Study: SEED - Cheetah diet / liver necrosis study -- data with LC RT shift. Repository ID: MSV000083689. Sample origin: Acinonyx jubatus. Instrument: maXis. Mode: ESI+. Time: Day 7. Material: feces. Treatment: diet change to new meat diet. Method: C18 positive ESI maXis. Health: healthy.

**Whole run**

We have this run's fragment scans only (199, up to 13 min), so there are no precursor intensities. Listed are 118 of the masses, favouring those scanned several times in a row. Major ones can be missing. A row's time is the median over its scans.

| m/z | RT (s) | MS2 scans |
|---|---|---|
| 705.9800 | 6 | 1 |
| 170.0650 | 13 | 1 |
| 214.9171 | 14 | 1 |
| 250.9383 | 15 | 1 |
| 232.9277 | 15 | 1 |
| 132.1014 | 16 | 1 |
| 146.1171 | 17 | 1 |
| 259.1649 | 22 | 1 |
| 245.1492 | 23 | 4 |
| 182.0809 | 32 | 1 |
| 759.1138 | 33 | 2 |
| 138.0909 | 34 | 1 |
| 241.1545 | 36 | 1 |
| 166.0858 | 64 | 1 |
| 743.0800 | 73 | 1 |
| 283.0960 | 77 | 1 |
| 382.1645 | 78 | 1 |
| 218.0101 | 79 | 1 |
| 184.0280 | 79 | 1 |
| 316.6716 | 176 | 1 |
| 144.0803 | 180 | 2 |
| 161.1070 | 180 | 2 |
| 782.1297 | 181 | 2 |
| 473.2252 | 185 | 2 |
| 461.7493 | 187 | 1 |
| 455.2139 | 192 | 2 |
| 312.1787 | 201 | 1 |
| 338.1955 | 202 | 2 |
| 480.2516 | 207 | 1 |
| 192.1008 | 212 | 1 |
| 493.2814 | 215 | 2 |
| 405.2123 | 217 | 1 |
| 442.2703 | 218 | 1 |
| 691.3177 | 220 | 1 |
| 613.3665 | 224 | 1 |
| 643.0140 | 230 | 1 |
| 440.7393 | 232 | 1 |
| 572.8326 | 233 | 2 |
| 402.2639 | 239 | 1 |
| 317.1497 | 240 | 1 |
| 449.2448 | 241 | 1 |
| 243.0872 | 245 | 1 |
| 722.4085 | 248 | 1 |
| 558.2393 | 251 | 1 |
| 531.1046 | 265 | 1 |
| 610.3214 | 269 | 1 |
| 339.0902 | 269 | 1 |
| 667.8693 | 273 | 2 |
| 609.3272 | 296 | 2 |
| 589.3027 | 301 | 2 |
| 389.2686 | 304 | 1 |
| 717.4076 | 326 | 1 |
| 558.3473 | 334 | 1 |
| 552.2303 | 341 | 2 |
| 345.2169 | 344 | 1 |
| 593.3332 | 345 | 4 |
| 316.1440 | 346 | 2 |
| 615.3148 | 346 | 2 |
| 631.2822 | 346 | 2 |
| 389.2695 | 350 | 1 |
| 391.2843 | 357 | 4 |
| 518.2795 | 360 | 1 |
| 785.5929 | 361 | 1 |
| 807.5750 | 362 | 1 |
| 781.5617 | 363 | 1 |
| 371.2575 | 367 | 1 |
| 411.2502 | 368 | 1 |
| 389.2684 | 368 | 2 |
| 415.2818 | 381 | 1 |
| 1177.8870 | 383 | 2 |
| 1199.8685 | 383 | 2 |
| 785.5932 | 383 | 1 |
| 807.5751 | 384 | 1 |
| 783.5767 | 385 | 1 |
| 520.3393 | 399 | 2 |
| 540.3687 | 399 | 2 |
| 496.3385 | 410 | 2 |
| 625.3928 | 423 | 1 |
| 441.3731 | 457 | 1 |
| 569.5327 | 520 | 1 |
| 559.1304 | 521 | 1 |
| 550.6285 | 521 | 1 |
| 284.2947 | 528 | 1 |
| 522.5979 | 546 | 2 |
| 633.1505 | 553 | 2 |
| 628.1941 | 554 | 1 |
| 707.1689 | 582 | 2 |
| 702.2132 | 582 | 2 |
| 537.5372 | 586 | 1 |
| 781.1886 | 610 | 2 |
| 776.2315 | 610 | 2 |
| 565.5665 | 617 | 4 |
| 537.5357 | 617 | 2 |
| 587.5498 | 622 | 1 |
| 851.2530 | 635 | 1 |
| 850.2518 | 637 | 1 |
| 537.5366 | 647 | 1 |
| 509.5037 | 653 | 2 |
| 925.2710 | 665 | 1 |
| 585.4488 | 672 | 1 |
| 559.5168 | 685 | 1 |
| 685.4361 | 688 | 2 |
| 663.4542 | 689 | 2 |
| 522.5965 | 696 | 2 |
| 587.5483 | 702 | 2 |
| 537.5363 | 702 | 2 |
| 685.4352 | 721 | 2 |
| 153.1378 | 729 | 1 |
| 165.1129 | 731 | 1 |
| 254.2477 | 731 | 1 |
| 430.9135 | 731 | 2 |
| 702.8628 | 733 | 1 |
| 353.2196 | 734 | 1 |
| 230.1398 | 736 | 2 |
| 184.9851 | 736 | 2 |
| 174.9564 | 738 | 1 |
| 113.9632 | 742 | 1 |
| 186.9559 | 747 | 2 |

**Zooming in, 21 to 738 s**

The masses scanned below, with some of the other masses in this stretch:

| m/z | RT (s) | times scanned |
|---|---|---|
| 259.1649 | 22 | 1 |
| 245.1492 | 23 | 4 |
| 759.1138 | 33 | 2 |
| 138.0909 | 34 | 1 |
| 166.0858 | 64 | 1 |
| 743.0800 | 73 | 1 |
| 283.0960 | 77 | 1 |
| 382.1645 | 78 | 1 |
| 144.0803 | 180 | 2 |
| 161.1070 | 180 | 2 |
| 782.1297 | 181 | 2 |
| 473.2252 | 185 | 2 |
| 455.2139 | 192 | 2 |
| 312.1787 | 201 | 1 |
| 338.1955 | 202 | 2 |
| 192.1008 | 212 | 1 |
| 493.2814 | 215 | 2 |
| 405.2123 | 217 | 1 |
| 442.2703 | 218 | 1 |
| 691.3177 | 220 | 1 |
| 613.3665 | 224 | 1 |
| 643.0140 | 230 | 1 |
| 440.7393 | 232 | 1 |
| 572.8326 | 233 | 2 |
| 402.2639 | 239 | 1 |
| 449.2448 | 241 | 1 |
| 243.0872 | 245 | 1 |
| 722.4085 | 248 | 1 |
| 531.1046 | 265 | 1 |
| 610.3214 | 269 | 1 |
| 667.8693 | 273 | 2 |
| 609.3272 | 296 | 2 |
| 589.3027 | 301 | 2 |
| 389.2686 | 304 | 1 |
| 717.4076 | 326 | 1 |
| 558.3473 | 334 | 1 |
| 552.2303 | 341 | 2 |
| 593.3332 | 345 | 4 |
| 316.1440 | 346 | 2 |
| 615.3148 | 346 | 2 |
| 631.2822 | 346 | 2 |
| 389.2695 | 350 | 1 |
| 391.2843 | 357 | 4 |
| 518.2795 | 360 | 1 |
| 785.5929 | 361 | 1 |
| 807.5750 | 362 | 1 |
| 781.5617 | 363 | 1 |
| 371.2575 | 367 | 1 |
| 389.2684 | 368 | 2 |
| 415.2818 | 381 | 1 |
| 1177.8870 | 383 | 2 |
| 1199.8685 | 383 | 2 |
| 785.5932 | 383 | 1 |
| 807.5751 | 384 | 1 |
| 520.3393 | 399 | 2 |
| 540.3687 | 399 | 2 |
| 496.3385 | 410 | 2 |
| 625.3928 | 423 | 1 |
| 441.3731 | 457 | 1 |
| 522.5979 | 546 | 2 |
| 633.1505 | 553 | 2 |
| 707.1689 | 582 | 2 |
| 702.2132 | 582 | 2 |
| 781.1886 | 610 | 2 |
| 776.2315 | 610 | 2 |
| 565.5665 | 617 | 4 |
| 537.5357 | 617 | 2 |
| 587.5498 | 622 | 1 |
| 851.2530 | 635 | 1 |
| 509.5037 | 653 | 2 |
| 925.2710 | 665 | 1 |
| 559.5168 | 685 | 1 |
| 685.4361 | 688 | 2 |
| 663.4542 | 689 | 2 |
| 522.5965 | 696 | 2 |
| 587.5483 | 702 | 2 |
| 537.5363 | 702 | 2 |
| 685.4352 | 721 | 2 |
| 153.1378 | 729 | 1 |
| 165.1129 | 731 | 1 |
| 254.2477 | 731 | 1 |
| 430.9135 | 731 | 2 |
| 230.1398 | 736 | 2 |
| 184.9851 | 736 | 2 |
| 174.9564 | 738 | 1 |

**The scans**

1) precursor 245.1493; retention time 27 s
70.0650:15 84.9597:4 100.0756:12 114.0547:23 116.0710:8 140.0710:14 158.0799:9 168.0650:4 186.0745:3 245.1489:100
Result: Ion C11H21N2O4+, likely [M]+ of C11H21N2O4; structure open. (p = 0.92).
Candidates for C11H21N2O4 [M]+, with the chance of each: 18% C[N+](C)(C)C(CO)C(=O)N1CCCC1C(=O)O (in silico); 82% other
Peaks: 70.0650 C4H8N+; 100.0756 C5H10NO+; 114.0547 C5H8NO2+; 116.0710 C5H10NO2+; 140.0710 C7H10NO2+; 158.0799 C7H12NO3+; 168.0650 C8H10NO3+; 245.1489 C11H21N2O4+ precursor

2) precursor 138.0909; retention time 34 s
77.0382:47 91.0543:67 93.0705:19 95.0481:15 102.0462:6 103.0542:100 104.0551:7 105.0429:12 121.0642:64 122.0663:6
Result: C8H11NO, seen as [M+H]+. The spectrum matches Tyramine, NCCc1ccc(O)cc1 (MSI level 2).
Peaks: 77.0382 C6H5+ phenyl; 91.0543 C7H7+ benzyl/tropylium; 93.0705 C7H9+; 95.0481 C6H7O+; 103.0542 C8H7+; 121.0642 C8H9O+

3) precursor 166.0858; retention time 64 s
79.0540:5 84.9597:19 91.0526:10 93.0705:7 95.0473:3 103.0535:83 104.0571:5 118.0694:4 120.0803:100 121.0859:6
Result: Level 2: Phenylalanine | C9H11NO2 | [M+H]+ | NC(Cc1ccccc1)C(=O)O.
Peaks: 79.0540 C6H7+ (*c1ccccc1); 93.0705 C7H9+ (*Cc1ccccc1); 103.0535 C8H7+; 120.0803 C8H10N+ phenylalanine immonium

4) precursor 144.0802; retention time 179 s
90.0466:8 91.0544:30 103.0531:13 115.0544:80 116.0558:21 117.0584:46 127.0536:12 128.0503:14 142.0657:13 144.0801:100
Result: The ion is C10H10N+. (p = 1.00).
Peaks: 91.0544 C7H7+; 103.0531 C8H7+; 115.0544 C9H7+; 127.0536 C10H7+; 144.0801 C10H10N+ precursor

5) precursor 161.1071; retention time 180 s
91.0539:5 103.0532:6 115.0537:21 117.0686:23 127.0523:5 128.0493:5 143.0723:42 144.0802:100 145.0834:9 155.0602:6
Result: Likely Tryptamine, NCCc1c[nH]c2ccccc12 (C10H12N2, [M+H]+). (p = 0.83).
Candidates for C10H12N2 [M+H]+, with the chance of each: 83% Tryptamine, NCCc1c[nH]c2ccccc12; 17% other
Peaks: 91.0539 C7H7+; 103.0532 C8H7+; 115.0537 C9H7+; 117.0686 C9H9+; 143.0723 C10H9N+•; 144.0802 C10H10N+

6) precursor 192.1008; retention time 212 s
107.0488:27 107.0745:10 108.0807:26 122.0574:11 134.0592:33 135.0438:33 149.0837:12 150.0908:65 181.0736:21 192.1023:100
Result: The ion is C11H14NO2+. (p = 1.00). Likely class: Pyridines and derivatives.
Peaks: 107.0488 C7H7O+; 108.0807 C7H10N+; 134.0592 C8H8NO+; 135.0438 C8H7O2+; 149.0837 C9H11NO+•; 150.0908 C9H12NO+; 192.1023 C11H14NO2+ precursor

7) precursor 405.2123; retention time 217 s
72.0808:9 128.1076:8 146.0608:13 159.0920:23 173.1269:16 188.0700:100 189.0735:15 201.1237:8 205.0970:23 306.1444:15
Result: [M+H]+ of C20H28N4O5; probably CC(C)C(N)C(=O)NC(C(=O)NC(Cc1c[nH]c2ccccc12)C(=O)O)C(C)O or a near isomer. (p = 0.72). Likely class: Polypeptides.
Peaks: 72.0808 C4H10N+; 128.1076 C7H14NO+; 159.0920 C10H11N2+; 188.0700 C11H10NO2+; 201.1237 C9H17N2O3+; 205.0970 C11H13N2O2+; 306.1444 C15H20N3O4+

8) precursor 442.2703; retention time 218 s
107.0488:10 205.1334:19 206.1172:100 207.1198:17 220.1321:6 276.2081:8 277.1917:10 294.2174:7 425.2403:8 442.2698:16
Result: Ion C25H36N3O4+, likely [M+H]+ of C25H35N3O4; structure open. (p = 0.87).
Candidates for C25H35N3O4 [M+H]+, with the chance of each: 11% NCCCCN(CCCNC(=O)CCc1ccc(O)cc1)C(=O)CCc1ccc(O)cc1 (in silico); 5% O=C(CCc1ccc(O)cc1)NCCCCNCCCNC(=O)CCc1ccc(O)cc1 (in silico); 84% other
Peaks: 107.0488 C7H7O+; 205.1334 C12H17N2O+; 206.1172 C12H16NO2+; 220.1321 C13H18NO2+; 277.1917 C16H25N2O2+; 294.2174 C16H28N3O2+; 425.2403 C25H33N2O4+; 442.2698 C25H36N3O4+ precursor

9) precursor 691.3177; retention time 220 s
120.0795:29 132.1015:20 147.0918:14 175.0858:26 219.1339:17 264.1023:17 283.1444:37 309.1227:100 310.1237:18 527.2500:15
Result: Best ion formula, uncertain: C33H47N4O12+. (p = 0.71).
Peaks: 120.0795 C8H10N+; 132.1015 C6H14NO2+; 147.0918 C9H11N2+; 175.0858 C10H11N2O+; 219.1339 C9H19N2O4+; 264.1023 C17H14NO2+; 283.1444 C17H19N2O2+; 309.1227 C18H17N2O3+

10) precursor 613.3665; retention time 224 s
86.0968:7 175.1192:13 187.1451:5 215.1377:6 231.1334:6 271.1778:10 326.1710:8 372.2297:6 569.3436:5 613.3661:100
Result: Ion C27H49N8O8+, likely [M+H]+ of C27H48N8O8; structure open. (p = 0.90). Likely class: Polypeptides.
Peaks: 86.0968 C5H12N+; 175.1192 C6H15N4O2+; 215.1377 C10H19N2O3+; 231.1334 C10H19N2O4+; 613.3661 C27H49N8O8+ precursor

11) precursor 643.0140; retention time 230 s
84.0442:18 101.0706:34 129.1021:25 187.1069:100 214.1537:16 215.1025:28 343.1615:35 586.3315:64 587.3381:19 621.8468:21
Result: By mass alone: 129.1021 C6H13N2O+, 101.0706 C4H9N2O+, 84.0442 C4H6NO+. Possible markers: 84.0442 (glutamate or glutamine fragment).

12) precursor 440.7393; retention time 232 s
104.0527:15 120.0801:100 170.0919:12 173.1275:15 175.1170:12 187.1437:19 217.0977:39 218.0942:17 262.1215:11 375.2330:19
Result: By mass alone: 170.0919 C7H12N3O2+, 120.0801 C8H10N+. Possible markers: 120.0801 (phenylalanine immonium).

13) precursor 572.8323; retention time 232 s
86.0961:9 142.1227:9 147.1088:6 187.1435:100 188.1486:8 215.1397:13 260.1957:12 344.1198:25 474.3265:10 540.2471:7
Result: By mass alone: 142.1227 C8H16NO+, 86.0961 C5H12N+.

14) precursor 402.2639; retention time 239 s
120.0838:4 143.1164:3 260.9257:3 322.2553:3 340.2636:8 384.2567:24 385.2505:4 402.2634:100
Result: Best ion formula, uncertain: C24H36NO4+. A better scan would help confirm this.

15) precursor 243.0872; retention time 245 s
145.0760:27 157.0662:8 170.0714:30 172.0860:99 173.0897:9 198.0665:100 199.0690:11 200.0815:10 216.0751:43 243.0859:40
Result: Putatively lumichrome (C12H10N4O2, [M+H]+): Cc1cc2nc3[nH]c(=O)[nH]c(=O)c3nc2cc1C.
Peaks: 145.0760 C9H9N2+; 170.0714 C10H8N3+; 172.0860 C10H10N3+; 198.0665 C11H8N3O+; 200.0815 C11H10N3O+; 216.0751 C11H10N3O2+; 243.0859 C12H11N4O2+ precursor

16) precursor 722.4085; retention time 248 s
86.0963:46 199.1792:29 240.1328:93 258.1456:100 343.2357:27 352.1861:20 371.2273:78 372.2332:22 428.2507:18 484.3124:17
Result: Ion C34H56N7O10+, likely [M+H]+ of C34H55N7O10; structure open. (p = 0.96).
Peaks: 86.0963 C5H12N+; 199.1792 C11H23N2O+; 240.1328 C11H18N3O3+; 258.1456 C12H16N7+

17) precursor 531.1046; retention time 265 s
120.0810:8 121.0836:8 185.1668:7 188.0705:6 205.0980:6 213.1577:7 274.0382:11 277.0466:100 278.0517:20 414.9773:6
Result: The ion is C30H20NaO8+. (p = 0.99).
Peaks: 277.0466 C15H10NaO4+

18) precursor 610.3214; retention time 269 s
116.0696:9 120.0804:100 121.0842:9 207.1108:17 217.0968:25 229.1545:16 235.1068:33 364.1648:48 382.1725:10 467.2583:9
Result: Ion C32H44N5O7+, likely [M+H]+ of C32H43N5O7; structure open. (p = 1.00).
Candidates for C32H43N5O7 [M+H]+, with the chance of each: 14% CC(C)CC(NC(=O)C(Cc1ccccc1)NC(=O)C(CO)NC(=O)C(N)Cc1ccccc1)C(=O)N1CCCC1C(=O)O (in silico); 10% CCC(C)C(NC(=O)C(Cc1ccccc1)NC(=O)C(CO)NC(=O)C(N)Cc1ccccc1)C(=O)N1CCCC1C(=O)O (in silico); 76% other
Peaks: 116.0696 C5H10NO2+; 120.0804 C8H10N+; 207.1108 C9H13N5O+•; 217.0968 C12H13N2O2+; 229.1545 C11H21N2O3+; 235.1068 C12H15N2O3+; 364.1648 C21H22N3O3+

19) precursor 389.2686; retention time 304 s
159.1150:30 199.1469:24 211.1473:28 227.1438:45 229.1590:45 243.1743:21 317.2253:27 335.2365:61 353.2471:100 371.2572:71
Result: The ion is C24H37O4+. (p = 1.00). Likely class: Steroids and steroid derivatives.
Peaks: 199.1469 C15H19+; 211.1473 C16H19+; 229.1590 C16H21O+; 243.1743 C17H23O+; 317.2253 C24H29+; 335.2365 C24H31O+; 353.2471 C24H33O2+; 371.2572 C24H35O3+

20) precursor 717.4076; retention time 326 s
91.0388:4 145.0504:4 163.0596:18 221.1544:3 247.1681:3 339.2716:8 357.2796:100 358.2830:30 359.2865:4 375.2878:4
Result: The ion is C36H61O14+. (p = 0.98).
Peaks: 91.0388 C3H7O3+; 163.0596 C6H11O5+; 357.2796 C24H37O2+

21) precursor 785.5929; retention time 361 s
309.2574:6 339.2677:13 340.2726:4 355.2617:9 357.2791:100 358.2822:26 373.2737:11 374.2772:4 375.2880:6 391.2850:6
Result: The ion is C48H81O8+. (p = 1.00).
Peaks: 309.2574 C23H33+; 339.2677 C24H35O+; 355.2617 C24H35O2+; 357.2791 C24H37O2+; 373.2737 C24H37O3+; 375.2880 C24H39O3+; 391.2850 C24H39O4+

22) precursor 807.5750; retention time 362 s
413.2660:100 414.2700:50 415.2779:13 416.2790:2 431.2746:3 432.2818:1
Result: The ion is C48H80NaO8+. (p = 0.96).
Candidates for C24H40O4 [2M+Na]+, with the chance of each: 12% ChenoDeoxyCholic acid, CC(CCC(=O)O)C1CCC2C3C(O)CC4CC(O)CCC4(C)C3CCC12C; 9% Hyodeoxycholic acid, CC(CCC(=O)O)C1CCC2C3CC(O)C4CC(O)CCC4(C)C3CCC12C; 7% CC(CCC(=O)O)C1CCC2C3CCC4CC(O)CCC4(C)C3C(O)CC12C; 3% Isodeoxycholic acid, CC(CCC(=O)O)C1CCC2C3C(O)CC4CCCCC4(C)C3CC(O)C12C; 69% other

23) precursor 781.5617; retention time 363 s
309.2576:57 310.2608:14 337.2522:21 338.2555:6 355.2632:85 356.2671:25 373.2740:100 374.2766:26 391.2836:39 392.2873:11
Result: The ion is C48H77O8+. (p = 1.00). Likely class: Steroids and steroid derivatives.
Peaks: 309.2576 C23H33+; 337.2522 C24H33O+; 355.2632 C24H35O2+; 373.2740 C24H37O3+; 391.2836 C24H39O4+

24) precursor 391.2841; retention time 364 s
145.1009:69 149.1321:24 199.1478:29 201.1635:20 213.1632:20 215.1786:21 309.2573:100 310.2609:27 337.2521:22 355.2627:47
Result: Neutral formula C24H38O4 ([M+H]+); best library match 12-Ketolithocholic acid, SMILES CC(CCC(=O)O)C1CCC2C3CCC4CC(O)CCC4(C)C3CC(=O)C12C.
Peaks: 145.1009 C11H13+; 149.1321 C11H17+; 199.1478 C15H19+; 201.1635 C15H21+; 213.1632 C16H21+; 215.1786 C16H23+; 309.2573 C23H33+; 337.2521 C24H33O+; 355.2627 C24H35O2+

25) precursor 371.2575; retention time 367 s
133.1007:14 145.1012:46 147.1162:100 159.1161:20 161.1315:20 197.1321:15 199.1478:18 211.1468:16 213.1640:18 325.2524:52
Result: The ion is C24H35O3+. (p = 1.00).
Peaks: 133.1007 C10H13+; 145.1012 C11H13+; 147.1162 C11H15+; 159.1161 C12H15+; 161.1315 C12H17+; 197.1321 C15H17+; 199.1478 C15H19+; 211.1468 C16H19+; 213.1640 C16H21+; 325.2524 C23H33O+

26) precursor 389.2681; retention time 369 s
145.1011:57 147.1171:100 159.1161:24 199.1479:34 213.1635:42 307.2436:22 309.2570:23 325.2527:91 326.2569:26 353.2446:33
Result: The ion is C24H37O4+. (p = 1.00).
Peaks: 145.1011 C11H13+; 147.1171 C11H15+; 159.1161 C12H15+; 199.1479 C15H19+; 213.1635 C16H21+; 309.2570 C23H33+; 325.2527 C23H33O+

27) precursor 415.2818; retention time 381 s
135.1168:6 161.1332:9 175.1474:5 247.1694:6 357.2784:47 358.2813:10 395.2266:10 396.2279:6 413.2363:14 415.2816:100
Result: ChenoDeoxyCholic acid, CC(CCC(=O)O)C1CCC2C3C(O)CC4CC(O)CCC4(C)C3CCC12C or a close isomer (C24H40O4, [M+Na]+). (p = 0.95).
Peaks: 135.1168 C10H15+; 175.1474 C13H19+; 247.1694 C16H23O2+; 357.2784 C24H37O2+; 415.2816 C24H40NaO4+ precursor

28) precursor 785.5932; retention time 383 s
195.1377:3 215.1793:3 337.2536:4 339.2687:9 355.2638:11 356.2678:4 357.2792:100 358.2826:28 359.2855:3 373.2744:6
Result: Elutes with scan 27, and together they fit one molecule, C24H40O4, as [M+Na]+ there and [2M+H]+ here. That would make the ion C48H81O8+.
Peaks: 339.2687 C24H35O+; 355.2638 C24H35O2+; 357.2792 C24H37O2+; 373.2744 C24H37O3+

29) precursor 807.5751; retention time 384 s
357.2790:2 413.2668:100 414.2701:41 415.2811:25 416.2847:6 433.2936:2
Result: Appears at about the same time as scan 27, and the two masses fit one molecule, C24H40O4, as [M+Na]+ there and [2M+Na]+ here. The ion is then C48H80NaO8+.
Candidates for C24H40O4 [2M+Na]+, with the chance of each: 12% ChenoDeoxyCholic acid, CC(CCC(=O)O)C1CCC2C3C(O)CC4CC(O)CCC4(C)C3CCC12C; 9% Hyodeoxycholic acid, CC(CCC(=O)O)C1CCC2C3CC(O)C4CC(O)CCC4(C)C3CCC12C; 7% CC(CCC(=O)O)C1CCC2C3CCC4CC(O)CCC4(C)C3C(O)CC12C; 3% Isodeoxycholic acid, CC(CCC(=O)O)C1CCC2C3C(O)CC4CCCCC4(C)C3CC(O)C12C; 69% other
Peaks: 415.2811 C24H40NaO4+

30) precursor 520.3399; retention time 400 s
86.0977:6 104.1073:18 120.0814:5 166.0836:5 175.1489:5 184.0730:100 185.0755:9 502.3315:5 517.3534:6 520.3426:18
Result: LPC 18:2, C26H50NO7P, [M+H]+; lysophosphatidylcholine by its class-specific fragments.
Peaks: 104.1073 C5H14NO+; 120.0814 C8H10N+; 184.0730 C5H15NO4P+; 520.3426 C26H51NO7P+ precursor

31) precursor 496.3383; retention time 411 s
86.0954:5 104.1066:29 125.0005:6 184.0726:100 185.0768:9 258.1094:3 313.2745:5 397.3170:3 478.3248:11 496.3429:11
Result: Lipid: LPC 16:0 (C24H50NO7P, [M+H]+).
Peaks: 86.0954 C5H12N+; 104.1066 C5H14NO+; 184.0726 C5H15NO4P+; 496.3429 C24H51NO7P+ precursor

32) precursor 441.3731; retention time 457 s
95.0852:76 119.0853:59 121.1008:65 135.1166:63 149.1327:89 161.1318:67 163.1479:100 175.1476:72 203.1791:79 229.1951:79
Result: Putatively Soyaspongenol C (C30H48O2, [M+H]+): CC1(C)C=CC2(C)CCC3(C)C(=CCC4C5(C)CCC(O)C(C)(CO)C5CCC43C)C2C1.
Peaks: 95.0852 C7H11+; 119.0853 C9H11+; 121.1008 C9H13+; 135.1166 C10H15+; 149.1327 C11H17+; 161.1318 C12H17+; 163.1479 C12H19+; 175.1476 C13H19+; 203.1791 C15H23+; 229.1951 C17H25+

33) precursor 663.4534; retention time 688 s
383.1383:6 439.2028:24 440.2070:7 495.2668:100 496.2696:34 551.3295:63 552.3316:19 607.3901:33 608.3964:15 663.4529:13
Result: Tris(2,4-di-tert-butylphenyl)phosphate, C42H63O4P, [M+H]+, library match (level 2). SMILES CC(C)(C)c1ccc(OP(=O)(Oc2ccc(C(C)(C)C)cc2C(C)(C)C)Oc2ccc(C(C)(C)C)cc2C(C)(C)C)c(C(C)(C)C)c1.
Peaks: 383.1383 C22H24O4P+; 439.2028 C26H32O4P+; 495.2668 C30H40O4P+; 551.3295 C34H48O4P+; 607.3901 C38H56O4P+; 663.4529 C42H64O4P+ precursor

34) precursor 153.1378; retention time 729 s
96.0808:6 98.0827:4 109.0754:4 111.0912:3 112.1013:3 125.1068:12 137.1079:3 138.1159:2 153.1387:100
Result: The ion is C9H17N2+. (p = 1.00). Likely class: Azepanes.
Peaks: 96.0808 C6H10N+; 109.0754 C6H9N2+; 111.0912 C6H11N2+; 125.1068 C7H13N2+; 137.1079 C8H13N2+; 153.1387 C9H17N2+ precursor

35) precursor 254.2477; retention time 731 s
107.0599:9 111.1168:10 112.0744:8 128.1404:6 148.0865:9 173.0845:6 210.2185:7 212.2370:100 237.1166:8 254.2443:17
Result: The ion is C16H32NO+. (p = 0.90).
Peaks: 111.1168 C8H15+; 212.2370 C14H30N+; 254.2443 C16H32NO+ precursor

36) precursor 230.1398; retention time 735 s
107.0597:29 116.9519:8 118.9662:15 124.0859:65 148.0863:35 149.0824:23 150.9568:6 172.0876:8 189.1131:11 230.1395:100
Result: The ion is C12H16N5+. (p = 1.00).
Peaks: 107.0597 C6H7N2+; 124.0859 C6H10N3+; 148.0863 C8H10N3+; 149.0824 C7H9N4+; 189.1131 C10H13N4+; 230.1395 C12H16N5+ precursor

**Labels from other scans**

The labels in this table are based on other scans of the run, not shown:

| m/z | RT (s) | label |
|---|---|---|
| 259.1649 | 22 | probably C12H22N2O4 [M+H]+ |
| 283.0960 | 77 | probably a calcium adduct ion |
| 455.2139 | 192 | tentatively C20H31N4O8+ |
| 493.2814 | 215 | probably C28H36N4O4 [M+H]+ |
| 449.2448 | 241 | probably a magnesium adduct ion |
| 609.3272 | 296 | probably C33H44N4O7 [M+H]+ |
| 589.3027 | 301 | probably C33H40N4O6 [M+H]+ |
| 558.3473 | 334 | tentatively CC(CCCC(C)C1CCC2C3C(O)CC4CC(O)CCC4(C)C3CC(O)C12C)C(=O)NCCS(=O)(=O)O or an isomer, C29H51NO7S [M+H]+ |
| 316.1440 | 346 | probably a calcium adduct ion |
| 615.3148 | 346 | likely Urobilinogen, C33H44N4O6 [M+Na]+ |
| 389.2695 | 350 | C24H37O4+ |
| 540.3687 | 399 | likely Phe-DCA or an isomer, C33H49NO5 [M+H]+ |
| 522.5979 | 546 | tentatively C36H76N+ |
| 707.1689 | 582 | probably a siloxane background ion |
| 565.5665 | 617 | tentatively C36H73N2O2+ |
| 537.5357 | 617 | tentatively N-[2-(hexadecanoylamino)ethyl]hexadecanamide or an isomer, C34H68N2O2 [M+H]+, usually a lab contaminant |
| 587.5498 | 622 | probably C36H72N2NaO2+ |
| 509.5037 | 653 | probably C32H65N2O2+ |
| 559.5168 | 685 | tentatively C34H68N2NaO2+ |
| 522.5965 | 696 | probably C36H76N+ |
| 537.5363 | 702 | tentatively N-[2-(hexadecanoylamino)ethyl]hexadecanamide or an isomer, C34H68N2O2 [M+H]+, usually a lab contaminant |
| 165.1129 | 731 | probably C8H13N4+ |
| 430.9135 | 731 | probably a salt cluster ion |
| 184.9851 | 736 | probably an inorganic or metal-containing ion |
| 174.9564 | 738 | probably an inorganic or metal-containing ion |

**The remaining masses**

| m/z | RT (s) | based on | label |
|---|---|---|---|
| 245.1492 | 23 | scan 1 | probably C11H21N2O4 [M]+ |
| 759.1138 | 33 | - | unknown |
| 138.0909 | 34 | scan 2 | putatively Tyramine, C8H11NO [M+H]+ |
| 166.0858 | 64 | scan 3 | putatively Phenylalanine, C9H11NO2 [M+H]+ |
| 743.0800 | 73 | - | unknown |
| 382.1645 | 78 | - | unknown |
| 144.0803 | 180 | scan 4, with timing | probably [M+H-NH3]+ of the molecule that gives 161.1070 (likely Tryptamine) |
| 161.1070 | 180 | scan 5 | likely Tryptamine, C10H12N2 [M+H]+ |
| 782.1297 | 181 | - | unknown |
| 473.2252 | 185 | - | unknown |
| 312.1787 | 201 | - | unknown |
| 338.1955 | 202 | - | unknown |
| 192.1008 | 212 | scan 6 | C11H14NO2+ |
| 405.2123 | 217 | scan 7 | likely CC(C)C(N)C(=O)NC(C(=O)NC(Cc1c[nH]c2ccccc12)C(=O)O)C(C)O or an isomer, C20H28N4O5 [M+H]+ |
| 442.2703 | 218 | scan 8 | probably C25H35N3O4 [M+H]+ |
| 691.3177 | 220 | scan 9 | tentatively C33H47N4O12+ |
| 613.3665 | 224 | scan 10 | probably C27H48N8O8 [M+H]+ |
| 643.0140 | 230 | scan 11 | unknown |
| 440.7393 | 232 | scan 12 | unknown |
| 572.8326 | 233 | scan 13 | unknown |
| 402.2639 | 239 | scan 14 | tentatively C24H36NO4+ |
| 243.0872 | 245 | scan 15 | putatively lumichrome, C12H10N4O2 [M+H]+ |
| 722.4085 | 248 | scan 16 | probably C34H55N7O10 [M+H]+ |
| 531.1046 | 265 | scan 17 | C30H20NaO8+ |
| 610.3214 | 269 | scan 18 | probably C32H43N5O7 [M+H]+ |
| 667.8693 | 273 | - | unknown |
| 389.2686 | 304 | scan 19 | C24H37O4+ |
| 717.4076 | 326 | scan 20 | C36H61O14+ |
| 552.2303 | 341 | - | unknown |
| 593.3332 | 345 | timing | probably [M+H]+ of the molecule that gives 615.3148 (likely Urobilinogen) |
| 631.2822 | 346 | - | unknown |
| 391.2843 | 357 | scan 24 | putatively 12-Ketolithocholic acid, C24H38O4 [M+H]+ |
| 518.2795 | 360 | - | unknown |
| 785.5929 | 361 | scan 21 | C48H81O8+ |
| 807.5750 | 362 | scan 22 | C48H80NaO8+ |
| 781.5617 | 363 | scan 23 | C48H77O8+ |
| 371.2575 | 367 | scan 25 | C24H35O3+ |
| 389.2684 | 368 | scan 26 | C24H37O4+ |
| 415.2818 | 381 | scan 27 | ChenoDeoxyCholic acid or an isomer, C24H40O4 [M+Na]+ |
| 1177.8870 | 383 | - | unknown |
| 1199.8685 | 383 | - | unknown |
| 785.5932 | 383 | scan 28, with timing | probably [2M+H]+ of the molecule that gives 415.2818 (ChenoDeoxyCholic acid or an isomer) |
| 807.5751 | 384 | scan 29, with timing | probably [2M+Na]+ of the molecule that gives 415.2818 (ChenoDeoxyCholic acid or an isomer) |
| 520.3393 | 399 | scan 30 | LPC 18:2, C26H50NO7P [M+H]+ |
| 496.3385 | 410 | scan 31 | LPC 16:0, C24H50NO7P [M+H]+ |
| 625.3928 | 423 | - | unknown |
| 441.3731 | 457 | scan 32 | putatively Soyaspongenol C, C30H48O2 [M+H]+ |
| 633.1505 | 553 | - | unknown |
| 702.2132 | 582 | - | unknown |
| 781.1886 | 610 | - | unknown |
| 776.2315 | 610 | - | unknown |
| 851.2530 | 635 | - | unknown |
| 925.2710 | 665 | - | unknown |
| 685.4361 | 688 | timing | probably [M+Na]+ of the molecule that gives 663.4542 (putatively Tris(2,4-di-tert-butylphenyl)phosphate), usually a lab contaminant |
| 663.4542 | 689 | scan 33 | putatively Tris(2,4-di-tert-butylphenyl)phosphate, C42H63O4P [M+H]+, usually a lab contaminant |
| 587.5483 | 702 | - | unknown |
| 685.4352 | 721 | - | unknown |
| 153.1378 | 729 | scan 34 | C9H17N2+ |
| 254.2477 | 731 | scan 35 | C16H32NO+ |
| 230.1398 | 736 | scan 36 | C12H16N5+ |

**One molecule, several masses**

- At 180 s, 2 masses probably come from one molecule, likely Tryptamine (C10H12N2): 161.1070 [M+H]+ and 144.0803 [M+H-NH3]+.
- At 346 s, 2 masses probably come from one molecule, likely Urobilinogen (C33H44N4O6): 615.3148 [M+Na]+ and 593.3332 [M+H]+.
- At 381 s, 3 masses probably come from one molecule, ChenoDeoxyCholic acid or an isomer (C24H40O4): 415.2818 [M+Na]+, 785.5932 [2M+H]+ and 807.5751 [2M+Na]+.
- At 689 s, 2 masses probably come from one molecule, putatively Tris(2,4-di-tert-butylphenyl)phosphate (C42H63O4P), usually a lab contaminant: 663.4542 [M+H]+ and 685.4361 [M+Na]+.